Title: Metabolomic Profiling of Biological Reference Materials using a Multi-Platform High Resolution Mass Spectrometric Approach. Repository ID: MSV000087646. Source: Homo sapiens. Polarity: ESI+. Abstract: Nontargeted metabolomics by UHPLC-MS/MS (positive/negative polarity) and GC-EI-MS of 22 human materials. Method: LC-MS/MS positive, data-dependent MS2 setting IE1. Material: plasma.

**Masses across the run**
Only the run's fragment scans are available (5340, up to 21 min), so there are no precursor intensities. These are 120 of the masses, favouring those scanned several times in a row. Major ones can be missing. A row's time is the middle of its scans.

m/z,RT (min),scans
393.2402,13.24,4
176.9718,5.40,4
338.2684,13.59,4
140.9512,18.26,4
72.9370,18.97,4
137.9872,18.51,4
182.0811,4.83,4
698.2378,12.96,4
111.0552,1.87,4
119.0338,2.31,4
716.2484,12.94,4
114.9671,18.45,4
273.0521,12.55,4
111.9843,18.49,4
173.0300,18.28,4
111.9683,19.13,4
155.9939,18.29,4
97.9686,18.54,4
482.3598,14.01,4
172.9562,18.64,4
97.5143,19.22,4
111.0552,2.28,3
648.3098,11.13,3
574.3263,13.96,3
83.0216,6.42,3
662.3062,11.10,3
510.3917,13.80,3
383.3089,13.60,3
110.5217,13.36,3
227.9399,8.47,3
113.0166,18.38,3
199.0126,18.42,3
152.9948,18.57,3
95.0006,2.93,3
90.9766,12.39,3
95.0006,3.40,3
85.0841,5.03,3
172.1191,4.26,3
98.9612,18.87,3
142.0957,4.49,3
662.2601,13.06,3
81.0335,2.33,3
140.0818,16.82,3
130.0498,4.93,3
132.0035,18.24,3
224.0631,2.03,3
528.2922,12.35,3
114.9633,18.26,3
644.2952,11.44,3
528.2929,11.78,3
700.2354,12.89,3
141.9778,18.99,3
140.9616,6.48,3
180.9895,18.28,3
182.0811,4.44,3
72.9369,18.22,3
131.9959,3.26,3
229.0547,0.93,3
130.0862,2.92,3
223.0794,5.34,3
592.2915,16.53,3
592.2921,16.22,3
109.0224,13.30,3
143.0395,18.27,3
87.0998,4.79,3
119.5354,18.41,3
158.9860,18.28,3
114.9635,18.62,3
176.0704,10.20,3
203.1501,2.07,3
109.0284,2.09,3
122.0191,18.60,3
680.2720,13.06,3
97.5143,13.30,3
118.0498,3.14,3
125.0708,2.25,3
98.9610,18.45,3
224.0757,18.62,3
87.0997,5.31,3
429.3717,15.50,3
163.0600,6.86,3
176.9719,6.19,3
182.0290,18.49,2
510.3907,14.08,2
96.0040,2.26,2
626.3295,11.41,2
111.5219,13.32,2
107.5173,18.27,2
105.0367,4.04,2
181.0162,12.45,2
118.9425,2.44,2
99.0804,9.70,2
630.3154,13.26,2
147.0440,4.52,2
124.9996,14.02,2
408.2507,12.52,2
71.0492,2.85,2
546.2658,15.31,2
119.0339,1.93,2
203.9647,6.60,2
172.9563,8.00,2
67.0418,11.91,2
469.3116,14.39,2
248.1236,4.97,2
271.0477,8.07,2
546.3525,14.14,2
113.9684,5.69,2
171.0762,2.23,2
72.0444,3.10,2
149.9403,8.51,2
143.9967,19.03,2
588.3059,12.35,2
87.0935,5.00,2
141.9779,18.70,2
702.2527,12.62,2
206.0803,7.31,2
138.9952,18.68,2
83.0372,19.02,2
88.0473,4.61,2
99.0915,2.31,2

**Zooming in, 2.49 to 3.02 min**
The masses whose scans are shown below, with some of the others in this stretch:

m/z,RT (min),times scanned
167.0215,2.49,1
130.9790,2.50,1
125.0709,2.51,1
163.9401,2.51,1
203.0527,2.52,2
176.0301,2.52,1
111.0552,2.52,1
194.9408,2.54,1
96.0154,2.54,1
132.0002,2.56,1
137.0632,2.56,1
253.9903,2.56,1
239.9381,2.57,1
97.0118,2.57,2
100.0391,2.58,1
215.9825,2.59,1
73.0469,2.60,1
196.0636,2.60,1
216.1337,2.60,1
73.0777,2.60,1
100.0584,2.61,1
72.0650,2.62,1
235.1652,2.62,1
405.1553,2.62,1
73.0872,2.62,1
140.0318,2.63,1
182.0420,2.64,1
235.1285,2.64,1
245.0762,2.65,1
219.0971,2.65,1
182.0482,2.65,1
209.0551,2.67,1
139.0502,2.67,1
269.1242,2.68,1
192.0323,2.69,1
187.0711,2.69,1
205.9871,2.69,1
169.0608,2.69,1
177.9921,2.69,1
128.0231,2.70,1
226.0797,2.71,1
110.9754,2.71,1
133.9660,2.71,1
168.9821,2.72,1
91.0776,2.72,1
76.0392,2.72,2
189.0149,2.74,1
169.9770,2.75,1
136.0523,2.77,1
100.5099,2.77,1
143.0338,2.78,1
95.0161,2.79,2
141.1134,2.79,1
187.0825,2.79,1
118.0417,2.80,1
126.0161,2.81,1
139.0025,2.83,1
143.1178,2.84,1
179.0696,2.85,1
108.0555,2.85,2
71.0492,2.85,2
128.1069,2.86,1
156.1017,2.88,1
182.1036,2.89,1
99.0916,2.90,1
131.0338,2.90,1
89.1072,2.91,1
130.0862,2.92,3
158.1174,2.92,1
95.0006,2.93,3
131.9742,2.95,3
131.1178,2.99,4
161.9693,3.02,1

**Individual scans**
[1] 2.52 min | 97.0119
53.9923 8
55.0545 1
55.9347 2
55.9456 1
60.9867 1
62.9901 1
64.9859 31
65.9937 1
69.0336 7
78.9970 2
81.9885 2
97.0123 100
Losses from the precursor: CH4O to 64.9859.

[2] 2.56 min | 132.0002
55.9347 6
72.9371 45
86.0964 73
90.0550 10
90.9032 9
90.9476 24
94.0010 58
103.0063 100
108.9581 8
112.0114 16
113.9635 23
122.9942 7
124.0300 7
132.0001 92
No confident match or formula.

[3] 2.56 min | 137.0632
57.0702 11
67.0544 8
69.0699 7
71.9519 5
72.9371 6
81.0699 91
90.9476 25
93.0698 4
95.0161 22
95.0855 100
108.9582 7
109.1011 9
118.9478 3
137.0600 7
Losses from the precursor: C3H6 to 95.0161. By mass alone: 57.0702 C4H9+.

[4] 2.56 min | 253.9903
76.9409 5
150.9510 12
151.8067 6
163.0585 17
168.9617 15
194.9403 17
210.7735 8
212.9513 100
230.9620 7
Reads as inorganic or metal-containing ion. Estimated probability 0.65.

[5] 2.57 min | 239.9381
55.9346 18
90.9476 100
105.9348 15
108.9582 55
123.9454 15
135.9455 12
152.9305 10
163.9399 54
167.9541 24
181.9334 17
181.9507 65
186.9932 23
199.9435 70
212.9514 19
Reads as inorganic or metal-containing ion. Estimated probability 0.65.

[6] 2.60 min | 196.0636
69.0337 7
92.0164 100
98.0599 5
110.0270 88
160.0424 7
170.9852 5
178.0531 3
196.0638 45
Ion C6H14NO4S+, likely [M+H]+ of C6H13NO4S; structure open. Estimated probability 0.92.
Annotated peaks: 69.0337: C4H5O+; 92.0164: C2H6NOS+; 98.0599: C5H8NO+; 110.0270: C2H8NO2S+ (loss of C4H6O2); 160.0424: C6H10NO2S+ (loss of 2 H2O); 196.0638: C6H14NO4S+ (precursor)
Ranked candidates for C6H13NO4S [M+H]+: CC(CC(=O)O)S(=O)(=O)CCN (in silico), p=14%; other, p=86%

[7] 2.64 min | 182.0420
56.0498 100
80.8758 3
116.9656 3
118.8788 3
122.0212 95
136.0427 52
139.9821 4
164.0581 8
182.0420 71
Composition C6H9NNaO4+; not identified further. Another ion of the same compound would help confirm this. Estimated probability 0.92.
Annotated peaks: 56.0498: C3H6N+; 122.0212: C4H5NNaO2+ (loss of C2H4O2); 182.0420: C6H9NNaO4+ (precursor)

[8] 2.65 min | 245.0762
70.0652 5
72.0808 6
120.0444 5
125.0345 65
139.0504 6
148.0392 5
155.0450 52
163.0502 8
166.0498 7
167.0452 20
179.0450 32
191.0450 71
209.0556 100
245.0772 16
Putatively Pseudouridine (C9H12N2O6, [M+H]+): OCC1OC(c2cnc(O)nc2O)C(O)C1O.
Annotated peaks: 120.0444: C7H6NO+; 125.0345: C5H5N2O2+; 139.0504: C6H7N2O2+; 148.0392: C8H6NO2+; 155.0450: C6H7N2O3+ (loss of C3H6O3); 163.0502: C8H7N2O2+; 166.0498: C8H8NO3+ (loss of CH5NO3); 167.0452: C7H7N2O3+ (loss of C2H6O3); 179.0450: C8H7N2O3+; 191.0450: C9H7N2O3+ (loss of 3 H2O); 209.0556: C9H9N2O4+ (loss of 2 H2O); 245.0772: C9H13N2O6+ (precursor)

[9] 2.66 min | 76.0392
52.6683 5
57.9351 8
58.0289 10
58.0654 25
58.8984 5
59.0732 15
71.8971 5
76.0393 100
Ion C2H6NO2+, likely [M+H]+ of C2H5NO2; structure open.

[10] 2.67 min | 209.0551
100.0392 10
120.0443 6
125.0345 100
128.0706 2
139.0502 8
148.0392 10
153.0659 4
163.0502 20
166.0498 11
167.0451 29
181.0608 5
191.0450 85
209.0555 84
Elutes with scan 8, and the two masses fit one molecule, C9H12N2O6, as [M+H]+ there and [M+H-2H2O]+ here. So this ion is probably C9H9N2O4+.
Annotated peaks: 100.0392: C4H6NO2+; 120.0443: C7H6NO+ (loss of C2H3NO3); 125.0345: C5H5N2O2+ (loss of C4H4O2); 139.0502: C6H7N2O2+ (loss of C3H2O2); 148.0392: C8H6NO2+ (loss of CH3NO2); 163.0502: C8H7N2O2+ (loss of CH2O2); 166.0498: C8H8NO3+ (loss of HNCO); 167.0451: C7H7N2O3+ (loss of C2H2O); 181.0608: C8H9N2O3+ (loss of CO); 191.0450: C9H7N2O3+ (loss of H2O); 209.0555: C9H9N2O4+ (precursor)

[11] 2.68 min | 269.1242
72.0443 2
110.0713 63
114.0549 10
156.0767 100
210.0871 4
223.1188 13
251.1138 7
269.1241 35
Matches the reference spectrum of N-Acetyl-L-carnosine. Formula C11H16N4O4, ion [M+H]+, structure CC(=O)NCCC(=O)NC(Cc1cnc[nH]1)C(=O)O.
Annotated peaks: 72.0443: C3H6NO+; 110.0713: C5H8N3+ histidine immonium; 114.0549: C5H8NO2+ from *C(=O)CCNC(C)=O; 156.0767: C6H10N3O2+ from *NC(Cc1cnc[nH]1)C(=O)O; 210.0871: C9H12N3O3+ from *CCC(=O)NC(Cc1cnc[nH]1)C(=O)O; 223.1188: C10H15N4O2+ (loss of CH2O2); 251.1138: C11H15N4O3+ (loss of H2O); 269.1241: C11H17N4O4+ (precursor)

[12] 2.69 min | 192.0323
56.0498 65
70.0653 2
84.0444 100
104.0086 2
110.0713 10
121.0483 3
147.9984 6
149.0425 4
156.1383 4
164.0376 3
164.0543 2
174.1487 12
Composition C6H10NO4S+; not identified further. Estimated probability 0.98.
Annotated peaks: 56.0498: C3H6N+; 84.0444: C4H6NO+

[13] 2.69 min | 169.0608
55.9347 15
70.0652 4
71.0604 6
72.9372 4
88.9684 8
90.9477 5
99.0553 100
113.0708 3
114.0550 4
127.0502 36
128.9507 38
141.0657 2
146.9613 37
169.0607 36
Composition C7H9N2O3+; not identified further. Estimated probability 0.95.
Annotated peaks: 70.0652: C4H8N+ (loss of C3HNO3); 71.0604: C3H7N2+ (loss of C4H2O3); 99.0553: C4H7N2O+ (loss of C3H2O2); 127.0502: C5H7N2O2+ (loss of C2H2O); 169.0607: C7H9N2O3+ (precursor)
Ranked candidates for C7H10N2O4 [M+H-H2O]+: aspartyl-alanyl-diketopiperazine, CC1NC(=O)C(CC(=O)O)NC1=O, p=49%; 2-(1-formyl-3-oxopiperazin-2-yl)acetic acid, O=CN1CCNC(=O)C1CC(=O)O, p=4%; other, p=47%

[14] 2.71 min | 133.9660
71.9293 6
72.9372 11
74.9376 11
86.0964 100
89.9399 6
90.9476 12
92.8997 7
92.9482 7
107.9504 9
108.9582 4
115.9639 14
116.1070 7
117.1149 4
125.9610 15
Reads as inorganic or metal-containing ion. Estimated probability 0.80.

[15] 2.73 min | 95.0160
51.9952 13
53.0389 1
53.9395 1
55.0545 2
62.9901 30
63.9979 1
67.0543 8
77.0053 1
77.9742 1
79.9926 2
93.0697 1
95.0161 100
Composition C2H7O2S+; not identified further. Estimated probability 0.98. Class: Sulfonyls.
Annotated peaks: 62.9901: CH3OS+ (loss of CH4O); 95.0161: C2H7O2S+ (precursor)

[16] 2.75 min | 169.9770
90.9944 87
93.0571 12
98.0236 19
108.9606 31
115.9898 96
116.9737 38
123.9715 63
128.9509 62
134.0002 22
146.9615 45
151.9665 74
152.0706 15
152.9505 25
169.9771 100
Composition C4H6Cl2NO2+; not identified further. Estimated probability 0.95.
Annotated peaks: 90.9944: C3H4ClO+ (loss of CH2ClNO); 108.9606: C3H3Cl2+ (loss of CH3NO2); 115.9898: C4H3ClNO+; 123.9715: C3H4Cl2N+ (loss of CH2O2); 128.9509: C2H3Cl2O2+ (loss of C2H3N); 134.0002: C4H5ClNO2+ (loss of HCl); 151.9665: C4H4Cl2NO+ (loss of H2O); 152.9505: C4H3Cl2O2+ (loss of NH3); 169.9771: C4H6Cl2NO2+ (precursor)

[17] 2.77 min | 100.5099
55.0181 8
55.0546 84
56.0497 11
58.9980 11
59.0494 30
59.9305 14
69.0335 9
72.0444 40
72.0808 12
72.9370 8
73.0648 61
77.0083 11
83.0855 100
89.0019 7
Unknown.

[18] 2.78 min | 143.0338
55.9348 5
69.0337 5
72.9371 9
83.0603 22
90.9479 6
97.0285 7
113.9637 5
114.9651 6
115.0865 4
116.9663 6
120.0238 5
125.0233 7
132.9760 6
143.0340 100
Ion C6H7O4+, likely [M+H]+ of C6H6O4; structure open.

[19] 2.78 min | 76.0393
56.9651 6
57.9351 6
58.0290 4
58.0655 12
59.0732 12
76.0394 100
Ion C2H6NO2+, likely [M+H]+ of C2H5NO2; structure open.

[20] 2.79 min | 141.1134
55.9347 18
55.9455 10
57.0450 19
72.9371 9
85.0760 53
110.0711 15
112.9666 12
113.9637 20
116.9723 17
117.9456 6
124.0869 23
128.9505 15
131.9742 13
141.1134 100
Ion C6H13N4+, likely [M+H]+ of C6H12N4; structure open.

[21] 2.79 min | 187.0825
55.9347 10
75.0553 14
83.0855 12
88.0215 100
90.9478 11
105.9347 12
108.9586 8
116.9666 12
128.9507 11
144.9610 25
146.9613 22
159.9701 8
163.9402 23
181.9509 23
Composition C6H11N4O3+; not identified further. A better scan would help confirm this. Much of the strong signal is not assigned to this ion.

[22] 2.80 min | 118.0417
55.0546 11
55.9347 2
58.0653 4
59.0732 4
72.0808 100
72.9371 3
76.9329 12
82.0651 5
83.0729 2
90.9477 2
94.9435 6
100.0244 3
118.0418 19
By mass alone: 55.0546 C4H7+.

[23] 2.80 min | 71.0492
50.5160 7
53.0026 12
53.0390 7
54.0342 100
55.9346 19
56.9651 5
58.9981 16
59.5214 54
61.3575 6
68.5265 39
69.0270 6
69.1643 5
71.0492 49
Tentative composition C4H7O+. This spectrum alone may not be enough to confirm it.

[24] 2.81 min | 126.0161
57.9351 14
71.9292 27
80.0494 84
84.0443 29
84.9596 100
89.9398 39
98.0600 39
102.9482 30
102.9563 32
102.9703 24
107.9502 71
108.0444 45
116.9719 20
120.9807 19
Not annotated.

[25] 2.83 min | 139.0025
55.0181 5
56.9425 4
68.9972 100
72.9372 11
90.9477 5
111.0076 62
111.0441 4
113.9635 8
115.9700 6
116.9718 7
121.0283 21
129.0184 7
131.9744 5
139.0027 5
Composition C6H3O4+; not identified further. Another ion of the same compound would help confirm this. Estimated probability 0.98.
Annotated peaks: 55.0181: C3H3O+ (loss of C3O3); 68.9972: C3HO2+ (loss of C3H2O2); 111.0076: C5H3O3+ (loss of CO); 139.0027: C6H3O4+ (precursor)

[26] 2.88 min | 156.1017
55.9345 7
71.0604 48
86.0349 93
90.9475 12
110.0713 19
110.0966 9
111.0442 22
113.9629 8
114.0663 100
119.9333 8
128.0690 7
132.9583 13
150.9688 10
Tentative composition C8H14NO2+.

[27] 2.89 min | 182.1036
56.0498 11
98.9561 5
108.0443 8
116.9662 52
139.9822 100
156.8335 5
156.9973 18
By mass alone: 108.0443 C6H6NO+.

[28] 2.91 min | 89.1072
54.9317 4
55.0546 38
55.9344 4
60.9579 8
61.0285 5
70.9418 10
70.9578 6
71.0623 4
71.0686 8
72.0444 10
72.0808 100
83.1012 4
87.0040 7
Composition C4H13N2+; not identified further. Another ion of the same compound would help confirm this. Estimated probability 0.98.
Annotated peaks: 72.0808: C4H10N+ (loss of NH3)

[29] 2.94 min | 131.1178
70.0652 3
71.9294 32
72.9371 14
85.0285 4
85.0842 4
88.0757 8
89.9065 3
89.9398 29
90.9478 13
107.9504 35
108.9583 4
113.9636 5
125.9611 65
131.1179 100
Composition C6H15N2O+; not identified further. Much of the strong signal is not assigned to this ion.

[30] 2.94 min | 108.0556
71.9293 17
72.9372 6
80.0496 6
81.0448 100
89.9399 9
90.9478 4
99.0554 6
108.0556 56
Ion C5H6N3+, likely [M+H]+ of C5H5N3; structure open. Estimated probability 0.89.
Annotated peaks: 81.0448: C4H5N2+ (loss of HCN); 108.0556: C5H6N3+ (precursor)
Ranked candidates for C5H5N3 [M+H]+: 2-(1H-pyrazol-5-yl)acetonitrile, N#CCc1ccn[nH]1, p=7%; 2-(1H-imidazol-5-yl)acetonitrile, N#CCc1cnc[nH]1, p=7%; other, p=86%

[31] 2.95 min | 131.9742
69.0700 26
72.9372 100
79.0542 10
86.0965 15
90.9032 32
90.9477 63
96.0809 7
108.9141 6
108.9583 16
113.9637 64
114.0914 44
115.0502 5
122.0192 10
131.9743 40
Reads as iron adduct ion (FeC2H6NO2+). Estimated probability 0.97.

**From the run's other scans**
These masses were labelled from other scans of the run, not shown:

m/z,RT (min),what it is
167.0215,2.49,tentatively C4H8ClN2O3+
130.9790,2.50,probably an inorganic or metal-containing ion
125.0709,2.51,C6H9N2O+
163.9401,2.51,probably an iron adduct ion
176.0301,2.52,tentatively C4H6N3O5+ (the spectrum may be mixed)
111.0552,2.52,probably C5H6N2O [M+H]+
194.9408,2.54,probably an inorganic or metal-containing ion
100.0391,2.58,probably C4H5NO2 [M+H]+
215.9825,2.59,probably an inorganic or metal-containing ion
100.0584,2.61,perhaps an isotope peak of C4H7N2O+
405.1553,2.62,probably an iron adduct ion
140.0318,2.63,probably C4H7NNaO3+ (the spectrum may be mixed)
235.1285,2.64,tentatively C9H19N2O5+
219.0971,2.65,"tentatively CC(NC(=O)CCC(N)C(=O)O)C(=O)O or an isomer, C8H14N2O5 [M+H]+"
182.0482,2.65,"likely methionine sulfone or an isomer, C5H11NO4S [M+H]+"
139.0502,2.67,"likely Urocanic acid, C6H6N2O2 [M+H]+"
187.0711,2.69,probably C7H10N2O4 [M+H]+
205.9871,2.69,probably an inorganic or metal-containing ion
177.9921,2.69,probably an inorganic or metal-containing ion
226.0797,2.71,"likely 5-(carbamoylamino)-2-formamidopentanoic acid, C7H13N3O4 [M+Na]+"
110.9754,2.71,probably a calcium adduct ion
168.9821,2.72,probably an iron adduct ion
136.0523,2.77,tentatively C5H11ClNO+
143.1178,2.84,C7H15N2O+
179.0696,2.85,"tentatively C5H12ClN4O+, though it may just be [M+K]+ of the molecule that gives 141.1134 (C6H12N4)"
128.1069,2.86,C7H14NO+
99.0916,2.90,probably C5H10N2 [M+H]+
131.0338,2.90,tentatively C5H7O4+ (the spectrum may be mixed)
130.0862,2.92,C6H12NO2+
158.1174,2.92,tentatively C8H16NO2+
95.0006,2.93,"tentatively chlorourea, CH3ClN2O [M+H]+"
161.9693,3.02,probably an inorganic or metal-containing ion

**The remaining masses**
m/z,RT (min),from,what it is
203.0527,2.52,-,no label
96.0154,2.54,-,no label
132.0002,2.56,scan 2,no label
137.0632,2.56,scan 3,no label
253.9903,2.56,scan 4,probably an inorganic or metal-containing ion
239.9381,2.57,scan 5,probably an inorganic or metal-containing ion
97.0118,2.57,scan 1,no label
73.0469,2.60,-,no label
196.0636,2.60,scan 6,probably C6H13NO4S [M+H]+
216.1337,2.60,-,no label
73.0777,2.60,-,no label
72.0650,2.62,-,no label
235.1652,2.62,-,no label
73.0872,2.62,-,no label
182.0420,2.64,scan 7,probably C6H9NNaO4+
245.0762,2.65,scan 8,"putatively Pseudouridine, C9H12N2O6 [M+H]+"
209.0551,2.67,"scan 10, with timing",probably [M+H-2H2O]+ of the molecule that gives 245.0762 (putatively Pseudouridine)
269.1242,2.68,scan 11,"putatively N-Acetyl-L-carnosine, C11H16N4O4 [M+H]+"
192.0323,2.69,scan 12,C6H10NO4S+
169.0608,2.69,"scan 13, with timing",probably [M+H-H2O]+ of the molecule that gives 187.0711 (C7H10N2O4)
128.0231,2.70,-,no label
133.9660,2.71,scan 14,probably an inorganic or metal-containing ion
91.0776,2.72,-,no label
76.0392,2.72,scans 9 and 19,probably C2H5NO2 [M+H]+
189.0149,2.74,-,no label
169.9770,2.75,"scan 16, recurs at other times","C4H6Cl2NO2+ (perhaps background, or a peak's tail)"
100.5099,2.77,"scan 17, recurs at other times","no label (perhaps background, or a peak's tail)"
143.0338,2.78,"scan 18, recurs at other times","probably C6H6O4 [M+H]+ (perhaps background, or a peak's tail)"
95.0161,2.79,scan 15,C2H7O2S+
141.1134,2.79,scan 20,probably C6H12N4 [M+H]+
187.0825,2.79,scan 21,probably C6H11N4O3+ (the spectrum may be mixed)
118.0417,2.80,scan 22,no label
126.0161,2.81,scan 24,no label
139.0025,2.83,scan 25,probably C6H3O4+
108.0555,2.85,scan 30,probably C5H5N3 [M+H]+
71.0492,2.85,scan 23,tentatively C4H7O+
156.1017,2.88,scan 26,tentatively C8H14NO2+
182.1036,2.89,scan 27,no label
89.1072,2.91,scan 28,probably C4H13N2+
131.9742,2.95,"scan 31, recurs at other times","probably an iron adduct ion (perhaps background, or a peak's tail)"
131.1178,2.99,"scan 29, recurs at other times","probably C6H15N2O+ (the spectrum may be mixed) (perhaps background, or a peak's tail)"

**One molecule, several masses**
- At 2.65 min, 2 masses probably come from one molecule, putatively Pseudouridine (C9H12N2O6): 245.0762 [M+H]+ and 209.0551 [M+H-2H2O]+.
- At 2.69 min, 2 masses probably come from one molecule, C7H10N2O4: 187.0711 [M+H]+ and 169.0608 [M+H-H2O]+.